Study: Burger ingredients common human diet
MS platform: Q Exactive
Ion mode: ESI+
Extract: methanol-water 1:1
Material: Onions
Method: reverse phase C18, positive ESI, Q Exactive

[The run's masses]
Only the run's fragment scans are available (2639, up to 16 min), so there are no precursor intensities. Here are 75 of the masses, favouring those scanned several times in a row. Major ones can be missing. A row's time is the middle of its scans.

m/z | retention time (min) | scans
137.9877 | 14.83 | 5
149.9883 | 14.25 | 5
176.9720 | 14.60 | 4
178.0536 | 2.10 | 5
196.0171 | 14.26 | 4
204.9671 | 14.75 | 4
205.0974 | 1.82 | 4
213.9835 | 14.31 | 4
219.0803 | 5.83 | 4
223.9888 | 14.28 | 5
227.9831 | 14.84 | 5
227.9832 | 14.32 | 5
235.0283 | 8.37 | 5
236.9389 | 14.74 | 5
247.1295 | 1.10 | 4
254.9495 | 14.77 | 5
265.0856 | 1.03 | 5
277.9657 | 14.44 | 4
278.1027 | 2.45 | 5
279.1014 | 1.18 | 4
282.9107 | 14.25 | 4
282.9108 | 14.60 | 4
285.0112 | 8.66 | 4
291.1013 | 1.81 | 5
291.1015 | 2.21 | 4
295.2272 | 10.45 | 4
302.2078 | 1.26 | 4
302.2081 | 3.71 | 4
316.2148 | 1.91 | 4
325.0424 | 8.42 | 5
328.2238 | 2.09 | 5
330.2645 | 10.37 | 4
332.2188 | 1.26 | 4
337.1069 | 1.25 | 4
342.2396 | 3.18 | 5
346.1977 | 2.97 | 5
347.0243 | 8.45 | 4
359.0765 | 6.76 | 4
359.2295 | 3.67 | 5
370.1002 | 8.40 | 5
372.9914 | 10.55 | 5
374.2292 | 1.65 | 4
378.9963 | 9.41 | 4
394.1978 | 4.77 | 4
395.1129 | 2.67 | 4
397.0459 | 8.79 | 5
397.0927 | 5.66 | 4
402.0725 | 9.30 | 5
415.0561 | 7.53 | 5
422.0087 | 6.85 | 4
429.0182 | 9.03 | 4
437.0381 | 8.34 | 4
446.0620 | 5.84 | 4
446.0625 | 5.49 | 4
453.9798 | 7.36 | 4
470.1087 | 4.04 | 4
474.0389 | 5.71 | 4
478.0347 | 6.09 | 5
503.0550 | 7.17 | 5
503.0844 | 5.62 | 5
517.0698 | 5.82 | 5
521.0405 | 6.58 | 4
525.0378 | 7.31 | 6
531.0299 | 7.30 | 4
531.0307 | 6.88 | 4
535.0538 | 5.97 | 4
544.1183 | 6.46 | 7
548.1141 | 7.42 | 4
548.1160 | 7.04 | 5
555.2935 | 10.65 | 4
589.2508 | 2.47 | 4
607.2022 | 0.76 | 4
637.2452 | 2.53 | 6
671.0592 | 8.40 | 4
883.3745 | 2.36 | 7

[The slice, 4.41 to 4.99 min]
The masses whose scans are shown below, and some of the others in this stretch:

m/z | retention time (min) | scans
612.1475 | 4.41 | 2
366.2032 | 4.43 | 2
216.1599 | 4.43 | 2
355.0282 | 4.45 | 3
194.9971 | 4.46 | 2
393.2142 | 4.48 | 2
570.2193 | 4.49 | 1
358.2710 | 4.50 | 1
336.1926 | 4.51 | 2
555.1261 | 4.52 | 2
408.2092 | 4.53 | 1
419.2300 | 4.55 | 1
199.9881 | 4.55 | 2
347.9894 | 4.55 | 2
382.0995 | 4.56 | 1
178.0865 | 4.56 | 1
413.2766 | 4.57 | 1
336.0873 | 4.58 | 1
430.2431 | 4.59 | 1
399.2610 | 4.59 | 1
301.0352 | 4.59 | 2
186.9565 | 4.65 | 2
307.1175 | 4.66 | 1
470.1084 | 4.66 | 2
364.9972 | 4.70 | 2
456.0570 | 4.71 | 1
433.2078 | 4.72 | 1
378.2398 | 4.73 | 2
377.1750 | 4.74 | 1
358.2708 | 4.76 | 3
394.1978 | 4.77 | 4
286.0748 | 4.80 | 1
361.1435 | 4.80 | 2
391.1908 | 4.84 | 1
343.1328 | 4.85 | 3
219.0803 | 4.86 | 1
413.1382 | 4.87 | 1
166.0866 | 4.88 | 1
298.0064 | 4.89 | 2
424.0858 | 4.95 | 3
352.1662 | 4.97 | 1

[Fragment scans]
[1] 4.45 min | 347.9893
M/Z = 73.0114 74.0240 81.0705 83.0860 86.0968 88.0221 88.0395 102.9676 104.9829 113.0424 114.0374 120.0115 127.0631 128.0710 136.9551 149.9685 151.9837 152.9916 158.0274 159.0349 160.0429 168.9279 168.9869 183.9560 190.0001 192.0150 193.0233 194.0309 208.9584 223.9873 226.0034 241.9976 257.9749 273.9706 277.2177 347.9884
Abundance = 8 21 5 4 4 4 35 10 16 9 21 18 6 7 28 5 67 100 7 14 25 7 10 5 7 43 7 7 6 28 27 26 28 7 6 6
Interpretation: Small ions: 128.0710 C6H10NO2+, 88.0395 C3H6NO2+, 74.0240 C2H4NO2+. No formula scored well. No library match.

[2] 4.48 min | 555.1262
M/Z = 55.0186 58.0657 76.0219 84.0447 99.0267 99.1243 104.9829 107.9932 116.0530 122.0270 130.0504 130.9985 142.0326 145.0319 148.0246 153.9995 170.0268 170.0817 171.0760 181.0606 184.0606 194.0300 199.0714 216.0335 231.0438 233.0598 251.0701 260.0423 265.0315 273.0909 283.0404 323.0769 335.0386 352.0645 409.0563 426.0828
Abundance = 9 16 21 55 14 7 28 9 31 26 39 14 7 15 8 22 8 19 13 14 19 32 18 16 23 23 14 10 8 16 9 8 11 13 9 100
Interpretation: Losses from the precursor: C5H7NO3 to 426.0828. Small ions: 170.0817 C8H12NO3+, 130.0504 C5H8NO3+, 84.0447 C4H6NO+. Commonly read as 84.0447 (glutamate or glutamine fragment), though other structures fit. Candidate ion formulas, none certain: C27H27N2O7S2+ 0.31. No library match.

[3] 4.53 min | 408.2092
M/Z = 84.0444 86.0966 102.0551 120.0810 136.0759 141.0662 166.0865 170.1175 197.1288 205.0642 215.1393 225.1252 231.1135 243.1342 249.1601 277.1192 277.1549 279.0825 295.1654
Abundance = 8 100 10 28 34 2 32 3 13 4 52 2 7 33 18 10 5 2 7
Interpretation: Small ions: 166.0865 C9H12NO2+, 136.0759 C8H10NO+, 120.0810 C8H10N+, 102.0551 C4H8NO2+, 86.0966 C5H12N+, 84.0444 C4H6NO+. Commonly read as 136.0759 (tyrosine immonium), 120.0810 (phenylalanine immonium), 86.0966 (leucine or isoleucine immonium), though other structures fit. No formula scored well. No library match.

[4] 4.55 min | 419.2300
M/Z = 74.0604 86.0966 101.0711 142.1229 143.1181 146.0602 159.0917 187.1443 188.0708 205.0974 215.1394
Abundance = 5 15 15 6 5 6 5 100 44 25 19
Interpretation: C21H31N4O5+; most likely C21H30N4O5 as [M+H]+. No structure assigned. (p = 1.00). Class: Polypeptides.
Peak assignments:
  215.1394 = C10H19N2O3+
  205.0974 = C11H13N2O2+
  188.0708 = C11H10NO2+
  187.1443 = C9H19N2O2+
  159.0917 = C10H11N2+
  146.0602 = C9H8NO+
  143.1181 = C7H15N2O+
  142.1229 = C8H16NO+
  101.0711 = C4H9N2O+
  86.0966 = C5H12N+
  74.0604 = C3H8NO+
Ranked candidates for C21H30N4O5 [M+H]+:
  CC(C)CC(NC(=O)C(N)C(C)O)C(=O)NC(Cc1c[nH]c2ccccc12)C(=O)O 0.06
  CCC(C)C(NC(=O)C(N)C(C)O)C(=O)NC(Cc1c[nH]c2ccccc12)C(=O)O 0.05
  something else 0.89

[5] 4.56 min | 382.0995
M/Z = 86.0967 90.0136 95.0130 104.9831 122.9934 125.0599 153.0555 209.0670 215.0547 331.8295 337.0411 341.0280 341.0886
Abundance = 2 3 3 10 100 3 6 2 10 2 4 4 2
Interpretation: Candidate ion formulas, none certain: C14H24NO7S2+ 0.10. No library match.

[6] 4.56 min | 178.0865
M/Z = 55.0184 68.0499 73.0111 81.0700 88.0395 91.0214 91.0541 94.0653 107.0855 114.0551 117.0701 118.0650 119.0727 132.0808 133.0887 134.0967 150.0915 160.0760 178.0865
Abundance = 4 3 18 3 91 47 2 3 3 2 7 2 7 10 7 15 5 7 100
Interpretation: Best ion formula, uncertain: C10H12NO2+. (p = 0.89).
Peak assignments:
  178.0865 = C10H12NO2+ precursor
  160.0760 = C10H10NO+ (H2O lost)
  150.0915 = C9H12NO+ (CO lost)
  134.0967 = C9H12N+ (CO2 lost)
  132.0808 = C9H10N+ (CH2O2 lost)
  117.0701 = C9H9+ (CH3NO2 lost)
  88.0395 = C3H6NO2+ (C7H6 lost)
  55.0184 = C3H3O+

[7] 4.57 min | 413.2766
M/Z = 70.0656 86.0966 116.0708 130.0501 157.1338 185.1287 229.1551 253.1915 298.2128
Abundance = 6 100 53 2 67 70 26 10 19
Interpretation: [M+H]+ of C20H36N4O5; a weak lead is CCC(C)C(N)C(=O)NC(CC(C)C)C(=O)NC(C)C(=O)N1CCCC1C(=O)O or something close to it. (p = 0.52). Class: Polypeptides.
Peak assignments:
  298.2128 = C15H28N3O3+
  253.1915 = C14H25N2O2+
  229.1551 = C11H21N2O3+
  185.1287 = C9H17N2O2+
  157.1338 = C8H17N2O+
  116.0708 = C5H10NO2+
  86.0966 = C5H12N+
  70.0656 = C4H8N+

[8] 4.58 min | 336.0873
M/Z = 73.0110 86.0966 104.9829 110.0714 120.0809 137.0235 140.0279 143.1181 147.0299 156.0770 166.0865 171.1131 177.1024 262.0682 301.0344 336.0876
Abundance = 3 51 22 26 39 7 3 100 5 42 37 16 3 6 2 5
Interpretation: Small ions: 171.1131 C8H15N2O2+, 166.0865 C9H12NO2+, 156.0770 C6H10N3O2+, 143.1181 C7H15N2O+, 120.0809 C8H10N+, 110.0714 C5H8N3+, 86.0966 C5H12N+. Commonly read as 120.0809 (phenylalanine immonium), 110.0714 (histidine immonium), 86.0966 (leucine or isoleucine immonium), though other structures fit. No formula scored well. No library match.

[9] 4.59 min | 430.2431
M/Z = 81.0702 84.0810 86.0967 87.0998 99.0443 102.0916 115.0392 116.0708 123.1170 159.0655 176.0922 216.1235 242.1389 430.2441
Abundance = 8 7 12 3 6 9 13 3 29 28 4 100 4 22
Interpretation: Likely COC(=O)CCC(=O)OCCN1C(C)(C)CC(OC(=O)CCC(=O)OC)CC1(C)C (C21H35NO8, [M+H]+). (p = 0.77). Class: Carboxylic acids and derivatives.
Peak assignments:
  430.2441 = C21H36NO8+ precursor
  216.1235 = C10H18NO4+
  176.0922 = C7H14NO4+
  159.0655 = C7H11O4+ (piece *CCOC(=O)CCC(=O)OC)
  123.1170 = C9H15+
  115.0392 = C5H7O3+ (piece *C(=O)CCC(=O)OC)
  102.0916 = C5H12NO+
  99.0443 = C5H7O2+
  86.0967 = C5H12N+
  84.0810 = C5H10N+ tetrahydropyridinium (piperidine type)
  81.0702 = C6H9+
Ranked candidates for C21H35NO8 [M+H]+:
  COC(=O)CCC(=O)OCCN1C(C)(C)CC(OC(=O)CCC(=O)OC)CC1(C)C 0.77
  something else 0.23

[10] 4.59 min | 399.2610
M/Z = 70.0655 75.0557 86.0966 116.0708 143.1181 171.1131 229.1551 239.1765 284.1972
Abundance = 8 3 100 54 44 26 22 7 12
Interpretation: [M+H]+ of C19H34N4O5; a weak lead is Ile-Gly-Leu-Pro, CCC(C)C(N)C(=O)NCC(=O)NC(CC(C)C)C(=O)N1CCCC1C(=O)O or something close to it. (p = 0.52).
Peak assignments:
  284.1972 = C14H26N3O3+
  239.1765 = C13H23N2O2+
  229.1551 = C11H21N2O3+
  171.1131 = C8H15N2O2+
  143.1181 = C7H15N2O+
  116.0708 = C5H10NO2+
  86.0966 = C5H12N+
  70.0655 = C4H8N+

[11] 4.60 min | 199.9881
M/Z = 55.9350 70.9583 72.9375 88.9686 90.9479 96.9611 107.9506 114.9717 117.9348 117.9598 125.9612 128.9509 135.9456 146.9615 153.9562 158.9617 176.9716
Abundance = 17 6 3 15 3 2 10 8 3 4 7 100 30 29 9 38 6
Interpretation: Likely inorganic or metal-containing ion. (p = 0.80)

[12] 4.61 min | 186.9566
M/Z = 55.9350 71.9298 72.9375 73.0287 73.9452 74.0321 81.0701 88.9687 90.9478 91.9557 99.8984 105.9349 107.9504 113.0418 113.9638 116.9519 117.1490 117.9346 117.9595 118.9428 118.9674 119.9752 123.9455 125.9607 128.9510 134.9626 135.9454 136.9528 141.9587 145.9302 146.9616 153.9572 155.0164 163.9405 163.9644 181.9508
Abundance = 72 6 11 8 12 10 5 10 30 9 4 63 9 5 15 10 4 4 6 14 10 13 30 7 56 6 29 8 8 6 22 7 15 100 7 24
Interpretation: Likely inorganic or metal-containing ion. (p = 0.80)

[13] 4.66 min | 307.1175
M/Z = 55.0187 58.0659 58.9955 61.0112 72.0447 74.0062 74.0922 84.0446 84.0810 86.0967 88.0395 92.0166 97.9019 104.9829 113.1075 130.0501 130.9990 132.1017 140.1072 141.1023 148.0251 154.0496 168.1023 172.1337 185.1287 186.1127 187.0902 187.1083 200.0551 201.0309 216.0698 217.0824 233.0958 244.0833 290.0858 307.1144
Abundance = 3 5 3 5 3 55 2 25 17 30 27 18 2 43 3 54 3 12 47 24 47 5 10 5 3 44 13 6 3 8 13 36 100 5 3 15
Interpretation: Small ions: 168.1023 C9H14NO2+, 154.0496 C7H8NO3+, 141.1023 C7H13N2O+, 140.1072 C8H14NO+, 132.1017 C6H14NO2+, 130.0501 C5H8NO3+, 88.0395 C3H6NO2+, 86.0967 C5H12N+, 84.0810 C5H10N+, 84.0446 C4H6NO+. Commonly read as 86.0967 (leucine or isoleucine immonium), 84.0810 (lysine or pipecolate immonium), 84.0446 (glutamate or glutamine fragment), though other structures fit. No formula scored well. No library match.

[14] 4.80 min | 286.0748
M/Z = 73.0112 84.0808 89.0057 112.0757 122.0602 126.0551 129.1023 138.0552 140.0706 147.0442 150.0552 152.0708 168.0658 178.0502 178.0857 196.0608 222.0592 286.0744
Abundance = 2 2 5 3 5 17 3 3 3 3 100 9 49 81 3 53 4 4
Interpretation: C12H16NO5S+; most likely C12H15NO5S as [M+H]+. No structure assigned. (p = 0.70). Class: Carboxylic acids and derivatives.
Peak assignments:
  286.0744 = C12H16NO5S+ precursor
  196.0608 = C9H10NO4+ (C3H6OS lost)
  178.0502 = C9H8NO3+
  168.0658 = C8H10NO3+
  152.0708 = C8H10NO2+
  150.0552 = C8H8NO2+
  126.0551 = C6H8NO2+
  122.0602 = C7H8NO+
  89.0057 = C3H5OS+

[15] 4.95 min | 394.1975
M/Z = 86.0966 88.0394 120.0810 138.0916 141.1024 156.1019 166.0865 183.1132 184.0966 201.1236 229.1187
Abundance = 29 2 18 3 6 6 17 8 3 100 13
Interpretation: [M+H]+ of C19H27N3O6; a weak lead is Asp-Ile-Phe, CCC(C)C(NC(=O)C(N)CC(=O)O)C(=O)NC(Cc1ccccc1)C(=O)O or something close to it. (p = 0.52). Class: Polypeptides.
Peak assignments:
  229.1187 = C10H17N2O4+
  201.1236 = C9H17N2O3+
  183.1132 = C9H15N2O2+
  166.0865 = C9H12NO2+
  156.1019 = C8H14NO2+
  141.1024 = C7H13N2O+
  120.0810 = C8H10N+
  86.0966 = C5H12N+

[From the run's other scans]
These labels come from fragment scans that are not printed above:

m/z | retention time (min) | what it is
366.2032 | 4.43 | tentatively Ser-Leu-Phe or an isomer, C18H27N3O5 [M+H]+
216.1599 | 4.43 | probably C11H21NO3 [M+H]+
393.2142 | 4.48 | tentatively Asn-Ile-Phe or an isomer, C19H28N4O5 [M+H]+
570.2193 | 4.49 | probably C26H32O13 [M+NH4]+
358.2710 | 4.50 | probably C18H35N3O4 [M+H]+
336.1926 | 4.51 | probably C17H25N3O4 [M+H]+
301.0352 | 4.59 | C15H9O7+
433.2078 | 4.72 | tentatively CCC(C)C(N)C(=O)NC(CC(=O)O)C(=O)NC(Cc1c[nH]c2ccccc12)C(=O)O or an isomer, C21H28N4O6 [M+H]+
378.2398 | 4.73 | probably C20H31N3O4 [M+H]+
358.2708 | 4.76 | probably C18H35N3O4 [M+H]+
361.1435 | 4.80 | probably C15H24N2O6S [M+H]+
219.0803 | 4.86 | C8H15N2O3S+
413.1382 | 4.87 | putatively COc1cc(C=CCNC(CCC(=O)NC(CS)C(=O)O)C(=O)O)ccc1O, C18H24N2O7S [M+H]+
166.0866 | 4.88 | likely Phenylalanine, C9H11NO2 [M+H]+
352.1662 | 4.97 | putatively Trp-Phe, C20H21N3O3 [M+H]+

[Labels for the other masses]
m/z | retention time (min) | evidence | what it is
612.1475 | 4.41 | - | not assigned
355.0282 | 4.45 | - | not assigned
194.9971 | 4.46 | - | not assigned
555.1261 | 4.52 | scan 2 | not assigned
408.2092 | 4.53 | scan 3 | not assigned
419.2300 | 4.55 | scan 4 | probably C21H30N4O5 [M+H]+
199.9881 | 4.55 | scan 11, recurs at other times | probably an inorganic or metal-containing ion (perhaps background, or a peak's tail)
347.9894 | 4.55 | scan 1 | not assigned
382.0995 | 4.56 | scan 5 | not assigned
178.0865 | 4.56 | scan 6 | tentatively C10H12NO2+
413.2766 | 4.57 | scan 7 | tentatively CCC(C)C(N)C(=O)NC(CC(C)C)C(=O)NC(C)C(=O)N1CCCC1C(=O)O or an isomer, C20H36N4O5 [M+H]+
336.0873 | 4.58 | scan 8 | not assigned
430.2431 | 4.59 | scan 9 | likely COC(=O)CCC(=O)OCCN1C(C)(C)CC(OC(=O)CCC(=O)OC)CC1(C)C, C21H35NO8 [M+H]+, usually a lab contaminant
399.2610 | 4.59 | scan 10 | tentatively Ile-Gly-Leu-Pro or an isomer, C19H34N4O5 [M+H]+
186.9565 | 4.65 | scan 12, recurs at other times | probably an inorganic or metal-containing ion (perhaps background, or a peak's tail)
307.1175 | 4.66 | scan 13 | not assigned
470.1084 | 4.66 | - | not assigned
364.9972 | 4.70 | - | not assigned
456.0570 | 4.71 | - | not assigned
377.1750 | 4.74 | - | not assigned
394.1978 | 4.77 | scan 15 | tentatively Asp-Ile-Phe or an isomer, C19H27N3O6 [M+H]+
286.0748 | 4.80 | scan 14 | probably C12H15NO5S [M+H]+
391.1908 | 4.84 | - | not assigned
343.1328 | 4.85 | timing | probably [M+H-H2O]+ of the molecule that gives 361.1435 (C15H24N2O6S)
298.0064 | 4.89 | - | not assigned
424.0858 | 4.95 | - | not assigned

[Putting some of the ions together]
- At 4.80 min, 2 masses probably come from one molecule, C15H24N2O6S: 361.1435 [M+H]+ and 343.1328 [M+H-H2O]+.